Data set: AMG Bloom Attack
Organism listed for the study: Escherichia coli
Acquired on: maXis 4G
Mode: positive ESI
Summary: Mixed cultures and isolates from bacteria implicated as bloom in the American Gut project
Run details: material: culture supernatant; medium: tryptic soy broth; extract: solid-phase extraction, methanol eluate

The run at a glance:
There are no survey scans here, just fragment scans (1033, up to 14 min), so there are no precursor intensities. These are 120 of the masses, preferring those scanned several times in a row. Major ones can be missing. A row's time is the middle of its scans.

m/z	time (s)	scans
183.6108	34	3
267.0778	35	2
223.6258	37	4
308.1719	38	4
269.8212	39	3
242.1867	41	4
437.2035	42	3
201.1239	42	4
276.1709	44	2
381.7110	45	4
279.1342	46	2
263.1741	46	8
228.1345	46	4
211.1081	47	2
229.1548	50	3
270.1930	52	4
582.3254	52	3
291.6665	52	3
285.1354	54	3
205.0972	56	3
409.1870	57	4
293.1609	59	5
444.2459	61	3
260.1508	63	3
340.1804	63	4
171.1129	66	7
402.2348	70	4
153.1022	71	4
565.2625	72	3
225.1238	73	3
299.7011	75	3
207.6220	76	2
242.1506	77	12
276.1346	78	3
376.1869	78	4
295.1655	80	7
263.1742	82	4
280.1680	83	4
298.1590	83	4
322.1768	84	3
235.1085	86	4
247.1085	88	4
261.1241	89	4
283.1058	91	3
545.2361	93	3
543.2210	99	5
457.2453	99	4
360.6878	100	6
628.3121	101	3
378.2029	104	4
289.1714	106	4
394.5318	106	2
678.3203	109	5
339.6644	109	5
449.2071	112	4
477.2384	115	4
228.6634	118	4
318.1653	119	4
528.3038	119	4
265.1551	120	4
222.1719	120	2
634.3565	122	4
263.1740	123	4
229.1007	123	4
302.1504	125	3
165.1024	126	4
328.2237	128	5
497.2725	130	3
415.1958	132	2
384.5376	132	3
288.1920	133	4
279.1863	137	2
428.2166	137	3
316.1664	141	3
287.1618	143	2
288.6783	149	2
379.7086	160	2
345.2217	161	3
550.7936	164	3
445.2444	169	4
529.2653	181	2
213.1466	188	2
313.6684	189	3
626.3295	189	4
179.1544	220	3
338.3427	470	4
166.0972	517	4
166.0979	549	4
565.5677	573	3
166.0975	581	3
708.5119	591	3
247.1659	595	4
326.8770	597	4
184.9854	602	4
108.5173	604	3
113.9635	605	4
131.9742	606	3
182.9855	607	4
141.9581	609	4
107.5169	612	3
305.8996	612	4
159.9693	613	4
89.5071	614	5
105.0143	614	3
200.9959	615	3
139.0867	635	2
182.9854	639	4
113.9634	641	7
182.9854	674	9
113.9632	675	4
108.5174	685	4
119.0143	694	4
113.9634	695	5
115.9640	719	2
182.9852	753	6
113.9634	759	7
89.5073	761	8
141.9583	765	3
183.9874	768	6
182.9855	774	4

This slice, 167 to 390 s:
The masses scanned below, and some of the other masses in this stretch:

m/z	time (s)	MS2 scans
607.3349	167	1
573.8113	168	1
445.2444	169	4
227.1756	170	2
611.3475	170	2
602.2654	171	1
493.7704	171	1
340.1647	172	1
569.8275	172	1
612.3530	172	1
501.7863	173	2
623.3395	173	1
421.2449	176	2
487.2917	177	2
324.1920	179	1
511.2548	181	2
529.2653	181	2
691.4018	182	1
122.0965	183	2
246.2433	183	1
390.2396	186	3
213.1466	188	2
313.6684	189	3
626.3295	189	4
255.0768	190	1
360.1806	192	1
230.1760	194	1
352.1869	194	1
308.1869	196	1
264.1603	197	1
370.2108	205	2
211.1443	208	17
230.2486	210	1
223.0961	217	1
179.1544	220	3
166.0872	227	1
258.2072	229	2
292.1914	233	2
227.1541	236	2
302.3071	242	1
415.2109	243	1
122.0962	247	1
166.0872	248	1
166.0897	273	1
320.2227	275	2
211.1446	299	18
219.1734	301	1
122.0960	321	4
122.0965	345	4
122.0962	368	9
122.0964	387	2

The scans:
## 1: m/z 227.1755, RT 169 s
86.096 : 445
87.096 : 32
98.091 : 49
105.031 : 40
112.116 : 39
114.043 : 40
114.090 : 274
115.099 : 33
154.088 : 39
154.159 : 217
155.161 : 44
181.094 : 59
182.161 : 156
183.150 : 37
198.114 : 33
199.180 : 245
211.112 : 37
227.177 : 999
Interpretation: Composition C12H23N2O2+; not identified further. Class: Carboxylic acids and derivatives.
Peak formulas, by exact mass: 227.177 = C12H23N2O2+ precursor; 199.180 = C11H23N2O+; 183.150 = C10H19N2O+; 154.159 = C10H20N+; 114.090 = C6H12NO+; 86.096 = C5H12N+

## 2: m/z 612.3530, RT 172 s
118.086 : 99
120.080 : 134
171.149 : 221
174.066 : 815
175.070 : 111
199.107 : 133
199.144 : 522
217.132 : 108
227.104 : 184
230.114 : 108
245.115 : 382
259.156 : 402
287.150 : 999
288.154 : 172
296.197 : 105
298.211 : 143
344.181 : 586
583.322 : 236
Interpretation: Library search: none. No formula scored well. Low-mass fragments fit 118.086 C5H12NO2+.

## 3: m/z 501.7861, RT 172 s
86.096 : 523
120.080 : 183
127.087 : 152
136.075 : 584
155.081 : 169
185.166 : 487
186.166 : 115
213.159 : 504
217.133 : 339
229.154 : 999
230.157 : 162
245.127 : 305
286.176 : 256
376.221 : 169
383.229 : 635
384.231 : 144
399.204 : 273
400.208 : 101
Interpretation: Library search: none. No formula scored well. Low-mass fragments fit 86.096 C5H12N+. Commonly read as 86.096 (leucine or isoleucine immonium), though other structures fit.

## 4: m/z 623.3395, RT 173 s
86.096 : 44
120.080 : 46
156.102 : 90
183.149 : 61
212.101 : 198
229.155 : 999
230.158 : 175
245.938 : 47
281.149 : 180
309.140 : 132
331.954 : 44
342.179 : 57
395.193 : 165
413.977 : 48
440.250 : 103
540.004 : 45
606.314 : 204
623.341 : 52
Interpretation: C29H47N6O9+; most likely C29H46N6O9 as [M+H]+. No structure assigned.
Peak formulas, by exact mass: 623.341 = C29H47N6O9+ precursor; 606.314 = C29H44N5O9+; 395.193 = C18H27N4O6+; 229.155 = C11H21N2O3+; 183.149 = C10H19N2O+; 156.102 = C8H14NO2+; 120.080 = C8H10N+; 86.096 = C5H12N+

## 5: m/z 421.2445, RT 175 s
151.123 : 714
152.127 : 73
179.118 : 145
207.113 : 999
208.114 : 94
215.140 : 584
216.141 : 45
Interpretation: C21H33N4O5+; most likely C21H32N4O5 as [M+H]+. No structure assigned. Class: Carboxylic acids and derivatives.
Peak formulas, by exact mass: 215.140 = C10H19N2O3+; 207.113 = C11H15N2O2+; 179.118 = C10H15N2O+; 151.123 = C9H15N2+

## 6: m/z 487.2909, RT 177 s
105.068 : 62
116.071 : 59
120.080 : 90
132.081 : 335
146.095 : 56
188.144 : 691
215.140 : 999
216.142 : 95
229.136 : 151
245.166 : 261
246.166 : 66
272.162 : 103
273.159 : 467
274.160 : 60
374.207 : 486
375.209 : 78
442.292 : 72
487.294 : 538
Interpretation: C26H39N4O5+; most likely C26H38N4O5 as [M+H]+. No structure assigned.
Peak formulas, by exact mass: 487.294 = C26H39N4O5+ precursor; 273.159 = C16H21N2O2+; 245.166 = C15H21N2O+; 215.140 = C10H19N2O3+; 188.144 = C13H18N+; 146.095 = C10H12N+; 132.081 = C9H10N+; 120.080 = C8H10N+; 116.071 = C5H10NO2+; 105.068 = C8H9+

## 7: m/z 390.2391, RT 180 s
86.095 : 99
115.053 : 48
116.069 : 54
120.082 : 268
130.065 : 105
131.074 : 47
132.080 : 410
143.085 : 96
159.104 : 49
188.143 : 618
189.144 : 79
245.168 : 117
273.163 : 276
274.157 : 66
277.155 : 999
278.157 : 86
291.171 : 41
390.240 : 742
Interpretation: Tentative composition C21H32N3O4+.
Peak formulas, by exact mass: 390.240 = C21H32N3O4+ precursor; 291.171 = C16H23N2O3+; 274.157 = C20H20N+; 188.143 = C13H18N+; 143.085 = C11H11+; 132.080 = C9H10N+; 130.065 = C9H8N+; 120.082 = C8H10N+; 116.069 = C5H10NO2+; 115.053 = C9H7+; 86.095 = C5H12N+

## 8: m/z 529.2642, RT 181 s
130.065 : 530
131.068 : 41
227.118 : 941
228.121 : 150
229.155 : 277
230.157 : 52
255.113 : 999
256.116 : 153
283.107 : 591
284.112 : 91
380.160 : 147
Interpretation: Tentative composition C27H37N4O7+. This ion alone may not settle the call.
Peak formulas, by exact mass: 283.107 = C16H15N2O3+; 255.113 = C15H15N2O2+; 229.155 = C11H21N2O3+; 227.118 = C14H15N2O+; 130.065 = C9H8N+

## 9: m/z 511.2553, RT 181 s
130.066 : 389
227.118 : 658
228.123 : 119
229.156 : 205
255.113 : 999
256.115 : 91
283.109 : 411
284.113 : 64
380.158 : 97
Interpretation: C27H35N4O6+; most likely C27H34N4O6 as [M+H]+. No structure assigned.
Peak formulas, by exact mass: 380.158 = C21H22N3O4+; 283.109 = C16H15N2O3+; 255.113 = C15H15N2O2+; 227.118 = C14H15N2O+; 130.066 = C9H8N+

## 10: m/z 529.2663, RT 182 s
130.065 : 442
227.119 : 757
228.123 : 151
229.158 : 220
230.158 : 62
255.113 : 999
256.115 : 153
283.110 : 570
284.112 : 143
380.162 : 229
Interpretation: Composition C27H37N4O7+; not identified further. This ion alone may not settle the call.
Peak formulas, by exact mass: 283.110 = C21H15O+; 255.113 = C15H15N2O2+; 229.158 = C16H21O+; 227.119 = C14H15N2O+; 130.065 = C9H8N+

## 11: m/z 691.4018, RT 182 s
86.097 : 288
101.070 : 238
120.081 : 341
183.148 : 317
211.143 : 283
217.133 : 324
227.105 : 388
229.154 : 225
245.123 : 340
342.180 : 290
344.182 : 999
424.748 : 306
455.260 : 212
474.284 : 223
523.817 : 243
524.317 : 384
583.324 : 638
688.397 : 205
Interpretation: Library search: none. No formula scored well. Low-mass fragments fit 120.081 C8H10N+, 101.070 C4H9N2O+, 86.097 C5H12N+. Commonly read as 120.081 (phenylalanine immonium), 86.097 (leucine or isoleucine immonium), though other structures fit.

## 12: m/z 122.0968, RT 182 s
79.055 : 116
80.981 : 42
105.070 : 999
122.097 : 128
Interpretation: Composition C8H12N+; not identified further.
Peak formulas, by exact mass: 122.097 = C8H12N+ precursor; 105.070 = C8H9+; 79.055 = C6H7+

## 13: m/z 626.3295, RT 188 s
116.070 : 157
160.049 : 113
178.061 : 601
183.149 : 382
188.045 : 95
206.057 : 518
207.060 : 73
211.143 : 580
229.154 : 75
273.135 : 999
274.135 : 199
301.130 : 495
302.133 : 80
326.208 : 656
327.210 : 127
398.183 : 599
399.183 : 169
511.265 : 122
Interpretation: C31H44N7O7+; most likely C31H43N7O7 as [M+H]+. No structure assigned. Class: Carboxylic acids and derivatives.
Peak formulas, by exact mass: 398.183 = C20H24N5O4+; 229.154 = C11H21N2O3+; 211.143 = C11H19N2O2+; 188.045 = C9H6N3O2+; 183.149 = C10H19N2O+; 178.061 = C8H8N3O2+; 160.049 = C8H6N3O+; 116.070 = C5H10NO2+

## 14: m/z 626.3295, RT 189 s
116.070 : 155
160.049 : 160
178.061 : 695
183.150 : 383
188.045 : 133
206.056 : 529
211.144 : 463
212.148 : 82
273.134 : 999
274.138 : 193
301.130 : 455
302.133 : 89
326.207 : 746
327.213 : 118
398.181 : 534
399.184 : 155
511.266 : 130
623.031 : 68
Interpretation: C31H44N7O7+; most likely C31H43N7O7 as [M+H]+. No structure assigned.
Peak formulas, by exact mass: 211.144 = C11H19N2O2+; 206.056 = C9H8N3O3+; 188.045 = C9H6N3O2+; 183.150 = C10H19N2O+; 178.061 = C8H8N3O2+; 160.049 = C8H6N3O+; 116.070 = C5H10NO2+

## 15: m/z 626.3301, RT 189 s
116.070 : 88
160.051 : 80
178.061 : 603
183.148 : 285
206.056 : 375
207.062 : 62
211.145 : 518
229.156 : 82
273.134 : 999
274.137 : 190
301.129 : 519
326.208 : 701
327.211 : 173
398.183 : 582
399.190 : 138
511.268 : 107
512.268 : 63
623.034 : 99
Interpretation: C31H44N7O7+; most likely C31H43N7O7 as [M+H]+. No structure assigned.
Peak formulas, by exact mass: 398.183 = C20H24N5O4+; 211.145 = C11H19N2O2+; 206.056 = C9H8N3O3+; 183.148 = C10H19N2O+; 178.061 = C8H8N3O2+; 116.070 = C5H10NO2+

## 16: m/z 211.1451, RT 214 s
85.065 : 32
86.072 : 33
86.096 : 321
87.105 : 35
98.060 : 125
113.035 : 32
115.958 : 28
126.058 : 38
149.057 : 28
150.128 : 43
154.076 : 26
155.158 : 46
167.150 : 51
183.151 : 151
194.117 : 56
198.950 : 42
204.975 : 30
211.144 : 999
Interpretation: Composition C11H19N2O2+; not identified further.
Peak formulas, by exact mass: 211.144 = C11H19N2O2+ precursor; 194.117 = C11H16NO2+; 150.128 = C10H16N+; 113.035 = C4H5N2O2+; 98.060 = C5H8NO+; 86.096 = C5H12N+; 85.065 = C5H9O+
Possible structures for C11H18N2O2 [M+H]+ (probability): 26% Cyclo(proline-leucine), CC(C)CC1NC(=O)C2CCCN2C1=O; 4% CCCCC1NC(=O)C2CCCN2C1=O; 70% none of these

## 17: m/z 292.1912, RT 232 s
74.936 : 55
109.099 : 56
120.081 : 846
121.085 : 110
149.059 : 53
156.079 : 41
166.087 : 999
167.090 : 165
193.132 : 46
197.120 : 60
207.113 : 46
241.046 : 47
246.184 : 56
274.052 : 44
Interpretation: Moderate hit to Phe-C8:0, CCCCCCCC(=O)NC(Cc1ccccc1)C(=O)O; C17H25NO3 as [M+H]+. The formula is firmer than the structure.
Peak formulas, by exact mass: 246.184 = C16H24NO+; 166.087 = C9H12NO2+; 149.059 = C9H9O2+; 120.081 = C8H10N+

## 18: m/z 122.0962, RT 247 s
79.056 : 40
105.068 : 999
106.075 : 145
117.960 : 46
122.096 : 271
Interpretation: Composition C8H12N+; not identified further. Class: Benzene and substituted derivatives.
Peak formulas, by exact mass: 122.096 = C8H12N+ precursor; 105.068 = C8H9+; 79.056 = C6H7+

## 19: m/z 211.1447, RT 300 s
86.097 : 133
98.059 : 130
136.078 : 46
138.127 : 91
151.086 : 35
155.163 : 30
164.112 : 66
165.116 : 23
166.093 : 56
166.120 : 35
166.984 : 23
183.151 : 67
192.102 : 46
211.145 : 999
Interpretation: C11H19N2O2+; most likely C11H18N2O2 as [M+H]+. No structure assigned. Class: Carboxylic acids and derivatives.
Peak formulas, by exact mass: 211.145 = C11H19N2O2+ precursor; 151.086 = C8H11N2O+; 138.127 = C9H16N+; 98.059 = C5H8NO+; 86.097 = C5H12N+
Possible structures for C11H18N2O2 [M+H]+ (probability): 43% Cyclo(proline-leucine), CC(C)CC1NC(=O)C2CCCN2C1=O; 13% CCCCC1NC(=O)C2CCCN2C1=O; 44% none of these

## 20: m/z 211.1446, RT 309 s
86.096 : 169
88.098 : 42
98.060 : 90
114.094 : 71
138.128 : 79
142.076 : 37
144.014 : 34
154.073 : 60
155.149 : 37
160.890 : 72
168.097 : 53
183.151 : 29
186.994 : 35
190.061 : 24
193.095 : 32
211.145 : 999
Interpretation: Cyclo(proline-leucine), CC(C)CC1NC(=O)C2CCCN2C1=O or a close isomer (C11H18N2O2, [M+H]+). Class: Carboxylic acids and derivatives.
Peak formulas, by exact mass: 211.145 = C11H19N2O2+ precursor; 138.128 = C9H16N+; 98.060 = C5H8NO+; 86.096 = C5H12N+
Possible structures for C11H18N2O2 [M+H]+ (probability): 43% Cyclo(proline-leucine), CC(C)CC1NC(=O)C2CCCN2C1=O; 7% CCCCC1NC(=O)C2CCCN2C1=O; 50% none of these

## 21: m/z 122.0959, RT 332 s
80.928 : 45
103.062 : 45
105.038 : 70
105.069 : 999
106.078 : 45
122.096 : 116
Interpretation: Composition C8H12N+; not identified further.
Peak formulas, by exact mass: 122.096 = C8H12N+ precursor; 105.069 = C8H9+

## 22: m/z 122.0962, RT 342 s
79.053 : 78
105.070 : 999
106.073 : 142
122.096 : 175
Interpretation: Composition C8H12N+; not identified further.
Peak formulas, by exact mass: 122.096 = C8H12N+ precursor; 105.070 = C8H9+; 79.053 = C6H7+

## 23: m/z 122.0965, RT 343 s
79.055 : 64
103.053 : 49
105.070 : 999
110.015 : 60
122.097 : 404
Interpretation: Composition C8H12N+; not identified further.
Peak formulas, by exact mass: 122.097 = C8H12N+ precursor; 105.070 = C8H9+; 79.055 = C6H7+

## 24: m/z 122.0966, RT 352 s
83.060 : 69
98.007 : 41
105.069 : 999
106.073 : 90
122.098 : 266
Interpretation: Composition C8H12N+; not identified further.
Peak formulas, by exact mass: 105.069 = C8H9+

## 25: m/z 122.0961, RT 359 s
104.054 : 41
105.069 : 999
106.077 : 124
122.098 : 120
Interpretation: Composition C8H12N+; not identified further.
Peak formulas, by exact mass: 105.069 = C8H9+

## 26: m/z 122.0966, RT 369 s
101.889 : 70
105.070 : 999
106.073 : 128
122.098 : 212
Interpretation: Composition C8H12N+; not identified further.
Peak formulas, by exact mass: 122.098 = C8H12N+ precursor; 105.070 = C8H9+

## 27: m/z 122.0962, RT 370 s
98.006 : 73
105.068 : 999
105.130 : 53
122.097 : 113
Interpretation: Composition C8H12N+; not identified further.
Peak formulas, by exact mass: 122.097 = C8H12N+ precursor; 105.068 = C8H9+

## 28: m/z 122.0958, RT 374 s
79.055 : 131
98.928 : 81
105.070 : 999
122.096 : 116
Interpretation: Composition C8H12N+; not identified further.
Peak formulas, by exact mass: 122.096 = C8H12N+ precursor; 105.070 = C8H9+; 79.055 = C6H7+

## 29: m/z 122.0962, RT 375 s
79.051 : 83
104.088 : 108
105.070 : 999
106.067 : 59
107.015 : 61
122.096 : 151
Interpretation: Composition C8H12N+; not identified further.
Peak formulas, by exact mass: 122.096 = C8H12N+ precursor; 105.070 = C8H9+

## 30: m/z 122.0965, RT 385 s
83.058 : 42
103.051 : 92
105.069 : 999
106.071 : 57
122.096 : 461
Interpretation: Composition C8H12N+; not identified further.
Peak formulas, by exact mass: 122.096 = C8H12N+ precursor; 105.069 = C8H9+

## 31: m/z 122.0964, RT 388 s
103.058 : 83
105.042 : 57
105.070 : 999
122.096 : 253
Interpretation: Composition C8H12N+; not identified further.
Peak formulas, by exact mass: 122.096 = C8H12N+ precursor; 105.070 = C8H9+

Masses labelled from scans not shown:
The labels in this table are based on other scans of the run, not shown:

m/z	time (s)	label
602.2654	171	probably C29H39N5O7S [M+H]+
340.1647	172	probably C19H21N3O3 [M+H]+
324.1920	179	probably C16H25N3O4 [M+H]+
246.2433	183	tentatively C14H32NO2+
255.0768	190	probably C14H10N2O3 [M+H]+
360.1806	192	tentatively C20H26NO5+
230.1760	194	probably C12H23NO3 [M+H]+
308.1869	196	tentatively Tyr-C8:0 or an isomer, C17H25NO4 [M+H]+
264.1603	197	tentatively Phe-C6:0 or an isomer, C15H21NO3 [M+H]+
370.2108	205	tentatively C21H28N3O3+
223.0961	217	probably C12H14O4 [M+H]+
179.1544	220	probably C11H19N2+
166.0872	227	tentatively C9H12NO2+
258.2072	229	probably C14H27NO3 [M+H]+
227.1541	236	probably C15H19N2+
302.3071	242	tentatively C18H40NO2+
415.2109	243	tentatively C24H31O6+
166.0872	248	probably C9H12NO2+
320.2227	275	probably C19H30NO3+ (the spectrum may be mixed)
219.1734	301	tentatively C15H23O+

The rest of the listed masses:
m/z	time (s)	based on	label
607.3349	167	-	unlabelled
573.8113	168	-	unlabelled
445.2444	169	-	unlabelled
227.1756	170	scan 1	C12H23N2O2+
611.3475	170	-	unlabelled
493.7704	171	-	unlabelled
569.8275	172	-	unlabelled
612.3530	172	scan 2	unlabelled
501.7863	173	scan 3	unlabelled
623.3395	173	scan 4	probably C29H46N6O9 [M+H]+
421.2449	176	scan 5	probably C21H32N4O5 [M+H]+
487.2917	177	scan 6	probably C26H38N4O5 [M+H]+
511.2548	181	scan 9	probably C27H34N4O6 [M+H]+
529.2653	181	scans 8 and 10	tentatively C27H37N4O7+
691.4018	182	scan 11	unlabelled
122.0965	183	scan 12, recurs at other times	C8H12N+ (perhaps background, or a peak's tail)
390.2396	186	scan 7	tentatively C21H32N3O4+
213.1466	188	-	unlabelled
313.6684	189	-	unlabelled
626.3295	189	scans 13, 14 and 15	probably C31H43N7O7 [M+H]+
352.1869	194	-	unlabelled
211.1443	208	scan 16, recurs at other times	C11H19N2O2+ (perhaps background, or a peak's tail)
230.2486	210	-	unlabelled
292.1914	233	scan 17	tentatively Phe-C8:0 or an isomer, C17H25NO3 [M+H]+
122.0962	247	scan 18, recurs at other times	C8H12N+ (perhaps background, or a peak's tail)
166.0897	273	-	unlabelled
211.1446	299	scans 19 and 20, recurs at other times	Cyclo(proline-leucine) or an isomer, C11H18N2O2 [M+H]+ (perhaps background, or a peak's tail)
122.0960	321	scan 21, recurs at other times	C8H12N+ (perhaps background, or a peak's tail)
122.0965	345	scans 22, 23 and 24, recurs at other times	C8H12N+ (perhaps background, or a peak's tail)
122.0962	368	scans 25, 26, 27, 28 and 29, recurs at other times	C8H12N+ (perhaps background, or a peak's tail)
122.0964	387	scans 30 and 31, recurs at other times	C8H12N+ (perhaps background, or a peak's tail)